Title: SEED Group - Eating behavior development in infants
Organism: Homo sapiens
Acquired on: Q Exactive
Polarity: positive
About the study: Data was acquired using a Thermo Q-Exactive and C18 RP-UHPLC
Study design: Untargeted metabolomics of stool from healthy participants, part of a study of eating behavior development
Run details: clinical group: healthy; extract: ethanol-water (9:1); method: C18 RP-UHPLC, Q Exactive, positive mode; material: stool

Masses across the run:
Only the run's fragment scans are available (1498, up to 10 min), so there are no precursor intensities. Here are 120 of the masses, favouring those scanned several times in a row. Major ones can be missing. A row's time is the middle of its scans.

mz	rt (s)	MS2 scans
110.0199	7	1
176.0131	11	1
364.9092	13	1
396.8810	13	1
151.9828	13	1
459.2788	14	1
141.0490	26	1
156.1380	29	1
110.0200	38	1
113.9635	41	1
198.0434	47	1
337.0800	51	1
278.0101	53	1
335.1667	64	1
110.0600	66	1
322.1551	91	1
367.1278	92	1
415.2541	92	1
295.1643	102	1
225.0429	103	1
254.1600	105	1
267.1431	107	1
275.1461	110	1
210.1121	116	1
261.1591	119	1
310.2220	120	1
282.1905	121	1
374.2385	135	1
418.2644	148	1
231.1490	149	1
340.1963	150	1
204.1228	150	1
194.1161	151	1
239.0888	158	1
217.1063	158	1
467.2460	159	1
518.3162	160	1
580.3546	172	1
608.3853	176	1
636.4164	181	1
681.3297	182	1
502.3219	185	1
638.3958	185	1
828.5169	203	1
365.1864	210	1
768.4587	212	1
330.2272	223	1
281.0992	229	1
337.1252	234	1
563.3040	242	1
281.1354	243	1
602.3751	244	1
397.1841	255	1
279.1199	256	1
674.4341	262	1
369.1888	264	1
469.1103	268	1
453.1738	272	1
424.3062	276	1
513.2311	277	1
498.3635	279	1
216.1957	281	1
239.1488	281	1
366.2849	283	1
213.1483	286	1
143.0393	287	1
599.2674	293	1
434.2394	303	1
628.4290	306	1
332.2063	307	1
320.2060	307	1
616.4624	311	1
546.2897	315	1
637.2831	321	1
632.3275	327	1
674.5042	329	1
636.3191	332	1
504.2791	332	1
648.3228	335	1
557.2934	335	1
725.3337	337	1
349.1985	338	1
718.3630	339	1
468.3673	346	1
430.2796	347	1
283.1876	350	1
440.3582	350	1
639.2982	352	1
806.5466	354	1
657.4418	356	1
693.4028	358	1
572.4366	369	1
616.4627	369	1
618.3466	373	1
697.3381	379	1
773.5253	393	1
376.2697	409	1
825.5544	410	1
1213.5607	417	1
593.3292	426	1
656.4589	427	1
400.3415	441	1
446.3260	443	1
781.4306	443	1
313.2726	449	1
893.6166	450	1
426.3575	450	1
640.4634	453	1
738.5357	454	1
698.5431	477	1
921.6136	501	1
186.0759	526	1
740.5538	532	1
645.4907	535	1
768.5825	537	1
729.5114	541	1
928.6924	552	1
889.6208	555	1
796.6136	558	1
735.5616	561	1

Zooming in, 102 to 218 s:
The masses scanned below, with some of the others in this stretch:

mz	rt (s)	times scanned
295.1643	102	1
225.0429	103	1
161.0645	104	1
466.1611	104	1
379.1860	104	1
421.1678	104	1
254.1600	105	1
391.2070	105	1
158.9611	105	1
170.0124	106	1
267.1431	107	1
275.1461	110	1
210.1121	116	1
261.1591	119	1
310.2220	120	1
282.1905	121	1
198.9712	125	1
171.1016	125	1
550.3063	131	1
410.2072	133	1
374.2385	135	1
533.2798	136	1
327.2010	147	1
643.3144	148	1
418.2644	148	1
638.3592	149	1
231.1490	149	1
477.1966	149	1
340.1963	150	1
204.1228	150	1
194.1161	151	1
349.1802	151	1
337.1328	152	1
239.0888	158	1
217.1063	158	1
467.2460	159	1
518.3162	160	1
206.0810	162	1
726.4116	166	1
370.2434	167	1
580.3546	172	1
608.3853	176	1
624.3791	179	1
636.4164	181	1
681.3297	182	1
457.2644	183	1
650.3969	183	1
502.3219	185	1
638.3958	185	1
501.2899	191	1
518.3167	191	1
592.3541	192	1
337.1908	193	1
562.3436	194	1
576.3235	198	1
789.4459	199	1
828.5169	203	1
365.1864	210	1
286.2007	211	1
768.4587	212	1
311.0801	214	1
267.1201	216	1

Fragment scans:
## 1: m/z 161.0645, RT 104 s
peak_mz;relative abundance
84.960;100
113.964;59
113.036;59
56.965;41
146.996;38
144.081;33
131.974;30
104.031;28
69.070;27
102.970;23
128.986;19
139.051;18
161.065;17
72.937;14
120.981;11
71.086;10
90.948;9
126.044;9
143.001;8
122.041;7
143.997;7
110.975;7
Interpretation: Fragments with one fitting formula: 71.086 C5H11+, 69.070 C5H9+. Formula: undetermined. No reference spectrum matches.

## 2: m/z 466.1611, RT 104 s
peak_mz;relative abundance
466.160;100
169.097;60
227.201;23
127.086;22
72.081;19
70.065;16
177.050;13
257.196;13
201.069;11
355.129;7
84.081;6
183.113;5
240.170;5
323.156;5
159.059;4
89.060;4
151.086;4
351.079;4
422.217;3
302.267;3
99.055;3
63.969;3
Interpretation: Fragments with one fitting formula: 99.055 C4H7N2O+, 89.060 C4H9O2+, 84.081 C5H10N+, 72.081 C4H10N+, 70.065 C4H8N+. Commonly read as 70.065 (proline immonium), though other structures fit. Formula: undetermined. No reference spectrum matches.

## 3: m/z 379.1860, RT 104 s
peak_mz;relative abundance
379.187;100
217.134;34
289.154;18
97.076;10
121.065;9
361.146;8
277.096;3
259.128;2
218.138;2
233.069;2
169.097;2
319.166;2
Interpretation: Best ion formula, uncertain: C19H27N2O6+. This ion alone may not settle the call. (p = 0.67).
Peaks: 97.076 C5H9N2+; 121.065 C8H9O+; 169.097 C8H13N2O2+; 217.134 C13H17N2O+ loss of C6H10O5; 259.128 C11H19N2O5+ loss of C8H8O; 289.154 C16H21N2O3+ loss of C3H6O3; 319.166 C17H23N2O4+ loss of C2H4O2; 379.187 precursor

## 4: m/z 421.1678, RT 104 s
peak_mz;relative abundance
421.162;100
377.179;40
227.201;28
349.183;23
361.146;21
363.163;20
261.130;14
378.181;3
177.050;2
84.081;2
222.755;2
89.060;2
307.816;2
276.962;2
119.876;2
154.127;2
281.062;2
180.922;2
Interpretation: Precursor loses CO2 to 377.179, C2H4O2 to 361.146. Ranked ion formulas (unconfirmed): C16H30NaO11+ 0.52; C22H29O6S+ 0.23. If right, neutral C16H30O11, [M+Na]+. If C16H30NaO11+: assigned ions: 377.179 C15H30NaO9+, 361.146 C14H26NaO9+, 349.183 C14H30NaO8+, 261.130 C10H22NaO6+, 89.060 C4H9O2+. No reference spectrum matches.

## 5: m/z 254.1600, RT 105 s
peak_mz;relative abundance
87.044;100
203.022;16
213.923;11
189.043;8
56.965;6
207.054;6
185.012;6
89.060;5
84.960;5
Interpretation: Ion C10H24NO6+, likely [M+NH4]+ of C10H20O6; structure open. (p = 0.97).
Possible structures for C10H20O6 [M+NH4]+ (probability): 2-[2-[2-(2-hydroxyethoxy)ethoxy]ethoxy]ethyl acetate, CC(=O)OCCOCCOCCOCCO (in silico), p=16%; 1,4,7,10,13-pentaoxacyclopentadecan-2-ol, OC1COCCOCCOCCOCCO1, p=4%; other, p=80%
Peaks: 87.044 C4H7O2+; 89.060 C4H9O2+ loss of C6H15NO4

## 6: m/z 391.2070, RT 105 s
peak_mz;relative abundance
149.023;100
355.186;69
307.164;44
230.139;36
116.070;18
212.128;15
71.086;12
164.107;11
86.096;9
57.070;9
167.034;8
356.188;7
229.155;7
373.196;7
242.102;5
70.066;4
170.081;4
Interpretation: Ion C17H31N2O8+, likely [M+H]+ of C17H30N2O8; structure open. (p = 0.89). Class: Carboxylic acids and derivatives. This scan alone may not settle the call.
Possible structures for C17H30N2O8 [M+H]+ (probability): CC(C)CC(NCC(=O)C(O)C(O)C(O)CO)C(=O)N1CCCC1C(=O)O (in silico), p=12%; other, p=88%
Peaks: 57.070 C4H9+; 70.066 C4H8N+; 71.086 C5H11+; 86.096 C5H12N+; 116.070 C5H10NO2+; 149.023 C8H5O3+; 164.107 C10H14NO+; 167.034 C8H7O4+; 170.081 C8H12NO3+; 212.128 C11H18NO3+ loss of C6H13NO5; 229.155 C11H21N2O3+ loss of C6H10O5; 230.139 C11H20NO4+ loss of C6H11NO4; 242.102 C11H16NO5+ loss of C6H15NO3; 307.164 C16H23N2O4+; 355.186 C17H27N2O6+ loss of 2 H2O; 373.196 C17H29N2O7+ loss of H2O

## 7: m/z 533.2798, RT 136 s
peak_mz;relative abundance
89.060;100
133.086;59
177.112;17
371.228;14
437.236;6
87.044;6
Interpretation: Ion C22H45O14+, likely [M+H]+ of C22H44O14; structure open. (p = 0.93). Class: Organooxygen compounds.
Possible structures for C22H44O14 [M+H]+ (probability): OCCOCCOCCOCCOCCOCCOCCOCCOC1OC(CO)C(O)C(O)C1O (in silico), p=19%; other, p=81%
Peaks: 87.044 C4H7O2+; 89.060 C4H9O2+; 177.112 C8H17O4+; 371.228 C16H35O9+ loss of C6H10O5; 437.236 C20H37O10+

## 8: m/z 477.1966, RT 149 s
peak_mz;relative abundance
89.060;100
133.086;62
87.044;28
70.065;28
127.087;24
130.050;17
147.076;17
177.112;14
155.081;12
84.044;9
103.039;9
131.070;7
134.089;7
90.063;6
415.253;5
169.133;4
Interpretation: Fragments with one fitting formula: 155.081 C7H11N2O2+, 147.076 C5H11N2O3+, 131.070 C6H11O3+, 130.050 C5H8NO3+, 127.087 C6H11N2O+, 103.039 C4H7O3+, 89.060 C4H9O2+, 87.044 C4H7O2+, 84.044 C4H6NO+, 70.065 C4H8N+. Commonly read as 89.060 (polyethylene glycol unit), 70.065 (proline immonium), though other structures fit. Formula: undetermined. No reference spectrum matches.

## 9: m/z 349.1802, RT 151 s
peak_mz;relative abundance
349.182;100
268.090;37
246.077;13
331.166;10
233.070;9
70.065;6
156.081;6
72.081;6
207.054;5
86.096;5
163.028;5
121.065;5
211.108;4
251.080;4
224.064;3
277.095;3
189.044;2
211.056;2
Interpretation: Fragments with one fitting formula: 156.081 C11H10N+, 121.065 C8H9O+, 86.096 C5H12N+, 72.081 C4H10N+, 70.065 C4H8N+. Commonly read as 70.065 (proline immonium), though other structures fit. Formula: undetermined. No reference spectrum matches.

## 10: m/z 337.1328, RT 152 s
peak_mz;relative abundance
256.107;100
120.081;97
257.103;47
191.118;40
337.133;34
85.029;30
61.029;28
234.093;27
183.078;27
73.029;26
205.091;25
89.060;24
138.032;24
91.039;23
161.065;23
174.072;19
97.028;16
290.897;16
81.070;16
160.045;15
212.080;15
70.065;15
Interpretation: Precursor loses C5H8O4 to 205.091. Fragments with one fitting formula: 120.081 C8H10N+, 97.028 C5H5O2+, 91.039 C3H7O3+, 89.060 C4H9O2+, 85.029 C4H5O2+, 81.070 C6H9+, 73.029 C3H5O2+, 70.065 C4H8N+, 61.029 C2H5O2+. Commonly read as 120.081 (phenylalanine immonium), 89.060 (polyethylene glycol unit), though other structures fit. Formula: undetermined. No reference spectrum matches.

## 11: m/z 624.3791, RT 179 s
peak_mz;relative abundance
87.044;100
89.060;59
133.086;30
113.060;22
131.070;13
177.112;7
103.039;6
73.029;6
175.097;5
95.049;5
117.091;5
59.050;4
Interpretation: The ion is C26H58NO15+. This ion alone may not settle the call. (p = 0.93).
Peaks: 59.050 C3H7O+; 73.029 C3H5O2+; 87.044 C4H7O2+; 89.060 C4H9O2+; 95.049 C6H7O+; 103.039 C4H7O3+; 113.060 C6H9O2+; 117.091 C6H13O2+; 131.070 C6H11O3+; 175.097 C8H15O4+; 177.112 C8H17O4+

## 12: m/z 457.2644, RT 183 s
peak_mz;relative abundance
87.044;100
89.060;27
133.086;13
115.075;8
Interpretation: The ion is C20H41O11+. (p = 0.96). Class: Organooxygen compounds.
Peaks: 87.044 C4H7O2+; 89.060 C4H9O2+; 115.075 C6H11O2+

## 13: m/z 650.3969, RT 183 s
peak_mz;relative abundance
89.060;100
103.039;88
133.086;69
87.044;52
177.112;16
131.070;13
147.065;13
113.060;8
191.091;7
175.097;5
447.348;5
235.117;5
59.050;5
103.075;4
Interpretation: Ion C28H60NO15+, likely [M+NH4]+ of C28H56O15; structure open. (p = 0.99). Class: Carboxylic acids and derivatives.
Possible structures for C28H56O15 [M+NH4]+ (probability): CCOC(=O)COCCOCCOCCOCCOCCOCCOCCOCCOCCOCCOCCOCCO (in silico), p=6%; COC(=O)CCOCCOCCOCCOCCOCCOCCOCCOCCOCCOCCOCCOCCO, p=4%; other, p=90%
Peaks: 59.050 C3H7O+; 87.044 C4H7O2+; 89.060 C4H9O2+; 103.039 C4H7O3+; 103.075 C5H11O2+; 113.060 C6H9O2+; 131.070 C6H11O3+; 147.065 C6H11O4+; 175.097 C8H15O4+; 177.112 C8H17O4+; 191.091 C8H15O5+; 235.117 C10H19O6+

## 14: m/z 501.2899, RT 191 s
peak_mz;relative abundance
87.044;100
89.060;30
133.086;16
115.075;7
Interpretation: The ion is C22H45O12+. (p = 0.95).
Peaks: 87.044 C4H7O2+; 89.060 C4H9O2+; 115.075 C6H11O2+

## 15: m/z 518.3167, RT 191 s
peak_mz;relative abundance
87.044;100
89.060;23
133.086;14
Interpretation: Ion C22H48NO12+, likely [M+NH4]+ of C22H44O12; structure open. (p = 1.00). Class: Carboxylic acids and derivatives.
Possible structures for C22H44O12 [M+NH4]+ (probability): CC(=O)OCCOCCOCCOCCOCCOCCOCCOCCOCCOCCO (in silico), p=21%; COC(=O)CCOCCOCCOCCOCCOCCOCCOCCOCCOCCO, p=3%; other, p=76%
Peaks: 87.044 C4H7O2+; 89.060 C4H9O2+

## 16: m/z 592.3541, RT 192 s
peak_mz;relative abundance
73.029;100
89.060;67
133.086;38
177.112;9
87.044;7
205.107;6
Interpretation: Ion C25H54NO14+, likely [M+NH4]+ of C25H50O14; structure open. (p = 0.98). Class: Carboxylic acids and derivatives.
Possible structures for C25H50O14 [M+NH4]+ (probability): O=COCCOCCOCCOCCOCCOCCOCCOCCOCCOCCOCCOCCO (in silico), p=19%; COC(=O)COCCOCCOCCOCCOCCOCCOCCOCCOCCOCCOCCO, p=5%; O=C(O)CCOCCOCCOCCOCCOCCOCCOCCOCCOCCOCCOCCO, p=4%; other, p=72%
Peaks: 73.029 C3H5O2+; 87.044 C4H7O2+; 89.060 C4H9O2+; 177.112 C8H17O4+; 205.107 C9H17O5+

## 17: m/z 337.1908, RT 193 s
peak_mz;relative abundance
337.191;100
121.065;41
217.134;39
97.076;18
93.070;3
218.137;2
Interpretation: The ion is C21H25N2O2+. (p = 0.99).
Peaks: 93.070 C7H9+; 97.076 C5H9N2+; 121.065 C8H9O+; 217.134 C13H17N2O+ loss of C8H8O; 337.191 precursor

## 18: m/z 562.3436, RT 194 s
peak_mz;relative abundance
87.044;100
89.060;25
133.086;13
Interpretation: Ion C24H52NO13+, likely [M+NH4]+ of C24H48O13; structure open. (p = 1.00). Class: Organooxygen compounds.
Possible structures for C24H48O13 [M+NH4]+ (probability): CC(=O)OCCOCCOCCOCCOCCOCCOCCOCCOCCOCCOCCO (in silico), p=22%; other, p=78%
Peaks: 87.044 C4H7O2+; 89.060 C4H9O2+

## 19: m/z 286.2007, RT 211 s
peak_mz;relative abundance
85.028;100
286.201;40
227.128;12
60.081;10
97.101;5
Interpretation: The ion is C15H28NO4+. (p = 1.00). Class: Fatty Acyls.
Peaks: 60.081 C3H10N+; 85.028 C4H5O2+; 97.101 C7H13+ loss of C8H15NO4; 227.128 C12H19O4+ loss of C3H9N; 286.201 precursor

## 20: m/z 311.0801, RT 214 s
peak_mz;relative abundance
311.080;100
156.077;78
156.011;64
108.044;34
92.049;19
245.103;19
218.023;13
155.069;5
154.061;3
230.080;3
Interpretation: Sulfadimethoxine, C12H14N4O4S, [M+H]+, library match (level 2). SMILES n1c(NS(=O)(=O)c2ccc(N)cc2)cc(OC)nc1OC The isomer Sulfadoxine (COc1ncnc(NS(=O)(=O)c2ccc(N)cc2)c1OC) fits about as well. Belongs to Benzenoids / Benzene and substituted derivatives.
Peaks: 92.049 C6H6N+; 108.044 C6H6NO+; 154.061 C6H8N3O2+ loss of C6H7NO2S; 156.011 C6H6NO2S+ loss of C6H9N3O2; 156.077 C6H10N3O2+ loss of C6H5NO2S; 218.023 C6H8N3O4S+ loss of C6H7N; 245.103 C12H13N4O2+ loss of H2O2S; 311.080 precursor

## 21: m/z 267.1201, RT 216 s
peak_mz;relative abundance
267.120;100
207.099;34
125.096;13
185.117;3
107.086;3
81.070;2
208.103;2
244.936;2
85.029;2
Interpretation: Ion C12H20NaO5+, likely [M+Na]+ of C12H20O5; structure open. (p = 0.98).
Possible structures for C12H20O5 [M+Na]+ (probability): [(3R,5R,6S)-5-acetyloxy-2,4,6-trimethyloxan-3-yl] acetate, CC(=O)OC1C(C)OC(C)C(OC(C)=O)C1C, p=10%; [(4S,5R)-2-acetyloxy-4,5,6-trimethyloxan-3-yl] acetate, CC(=O)OC1OC(C)C(C)C(C)C1OC(C)=O, p=8%; CC(=O)OC1C(C)OC(C)C(C)C1OC(C)=O, p=6%; (4-acetyloxy-3,6-dimethyloxan-2-yl)methyl acetate, CC(=O)OCC1OC(C)CC(OC(C)=O)C1C, p=5%; CC(=O)OC1OC(C)C(OC(C)=O)C(C)C1C, p=5%; other, p=66%
Peaks: 81.070 C6H9+ loss of C6H11NaO5; 85.029 C4H5O2+ loss of C8H15NaO3; 107.086 C8H11+ loss of C4H9NaO5; 125.096 C8H13O+ loss of C4H7NaO4; 185.117 C10H17O3+ loss of C2H3NaO2; 207.099 C10H16NaO3+ loss of C2H4O2; 267.120 precursor

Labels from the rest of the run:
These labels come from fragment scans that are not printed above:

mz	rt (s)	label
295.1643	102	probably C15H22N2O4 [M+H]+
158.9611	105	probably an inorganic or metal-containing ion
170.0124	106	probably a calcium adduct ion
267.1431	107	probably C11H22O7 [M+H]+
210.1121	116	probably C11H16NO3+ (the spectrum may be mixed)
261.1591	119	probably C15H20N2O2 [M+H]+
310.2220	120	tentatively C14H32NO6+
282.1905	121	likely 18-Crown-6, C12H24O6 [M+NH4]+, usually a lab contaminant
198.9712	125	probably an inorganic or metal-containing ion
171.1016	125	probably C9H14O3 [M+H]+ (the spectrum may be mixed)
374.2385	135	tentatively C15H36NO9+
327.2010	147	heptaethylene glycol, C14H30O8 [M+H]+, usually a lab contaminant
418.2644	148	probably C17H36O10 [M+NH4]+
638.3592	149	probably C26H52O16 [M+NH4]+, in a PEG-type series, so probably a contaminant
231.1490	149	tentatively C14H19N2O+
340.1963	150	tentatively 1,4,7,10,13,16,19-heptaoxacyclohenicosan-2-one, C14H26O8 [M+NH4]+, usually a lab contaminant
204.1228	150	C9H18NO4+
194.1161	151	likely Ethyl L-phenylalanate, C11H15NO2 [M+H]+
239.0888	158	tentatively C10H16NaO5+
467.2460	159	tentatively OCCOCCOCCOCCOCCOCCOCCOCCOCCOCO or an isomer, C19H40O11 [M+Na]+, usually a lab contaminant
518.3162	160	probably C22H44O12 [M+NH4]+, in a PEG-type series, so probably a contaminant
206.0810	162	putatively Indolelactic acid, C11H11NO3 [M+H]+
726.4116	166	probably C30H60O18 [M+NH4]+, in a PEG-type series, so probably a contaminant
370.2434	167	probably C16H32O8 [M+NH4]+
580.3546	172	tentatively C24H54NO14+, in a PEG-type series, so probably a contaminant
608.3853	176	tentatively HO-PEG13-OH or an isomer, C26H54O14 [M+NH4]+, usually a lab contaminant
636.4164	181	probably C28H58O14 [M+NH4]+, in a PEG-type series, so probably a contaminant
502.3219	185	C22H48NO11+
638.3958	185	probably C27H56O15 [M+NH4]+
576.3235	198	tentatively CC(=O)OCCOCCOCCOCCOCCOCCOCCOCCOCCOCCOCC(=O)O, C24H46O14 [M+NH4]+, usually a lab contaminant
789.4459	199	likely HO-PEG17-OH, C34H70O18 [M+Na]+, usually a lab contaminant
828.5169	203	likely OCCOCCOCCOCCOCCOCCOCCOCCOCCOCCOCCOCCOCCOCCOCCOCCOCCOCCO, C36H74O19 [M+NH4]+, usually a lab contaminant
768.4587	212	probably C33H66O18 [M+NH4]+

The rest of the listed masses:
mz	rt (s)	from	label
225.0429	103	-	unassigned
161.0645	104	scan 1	unassigned
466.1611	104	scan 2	unassigned
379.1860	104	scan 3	tentatively C19H27N2O6+
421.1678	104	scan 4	unassigned
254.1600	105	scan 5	probably C10H20O6 [M+NH4]+
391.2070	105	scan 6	probably C17H30N2O8 [M+H]+
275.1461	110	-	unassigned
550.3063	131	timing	probably [M+NH4]+ of the molecule that gives 533.2798 (C22H44O14)
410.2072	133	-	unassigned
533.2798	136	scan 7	probably C22H44O14 [M+H]+
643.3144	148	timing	probably [M+Na]+ of the molecule that gives 638.3592 (C26H52O16), in a PEG-type series, so probably a contaminant
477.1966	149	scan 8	unassigned
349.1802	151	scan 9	unassigned
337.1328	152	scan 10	unassigned
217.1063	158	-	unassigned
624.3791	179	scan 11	probably C26H58NO15+, in a PEG-type series, so probably a contaminant
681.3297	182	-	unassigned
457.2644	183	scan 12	C20H41O11+
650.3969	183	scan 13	probably C28H56O15 [M+NH4]+, in a PEG-type series, so probably a contaminant
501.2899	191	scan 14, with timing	probably [M+H]+ of the molecule that gives 518.3167 (C22H44O12), in a PEG-type series, so probably a contaminant
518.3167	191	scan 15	probably C22H44O12 [M+NH4]+, in a PEG-type series, so probably a contaminant
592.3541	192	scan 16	probably C25H50O14 [M+NH4]+
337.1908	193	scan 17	C21H25N2O2+
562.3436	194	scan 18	probably C24H48O13 [M+NH4]+, in a PEG-type series, so probably a contaminant
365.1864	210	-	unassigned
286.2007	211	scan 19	C15H28NO4+
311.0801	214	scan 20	putatively Sulfadimethoxine or an isomer, C12H14N4O4S [M+H]+, often an added standard
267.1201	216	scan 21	probably C12H20O5 [M+Na]+

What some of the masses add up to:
- At 136 s, 2 masses probably come from one molecule, C22H44O14: 533.2798 [M+H]+ and 550.3063 [M+NH4]+.
- At 149 s, 2 masses probably come from one molecule, C26H52O16, in a PEG-type series, so probably a contaminant: 638.3592 [M+NH4]+ and 643.3144 [M+Na]+.
- At 191 s, 2 masses probably come from one molecule, C22H44O12, in a PEG-type series, so probably a contaminant: 518.3167 [M+NH4]+ and 501.2899 [M+H]+.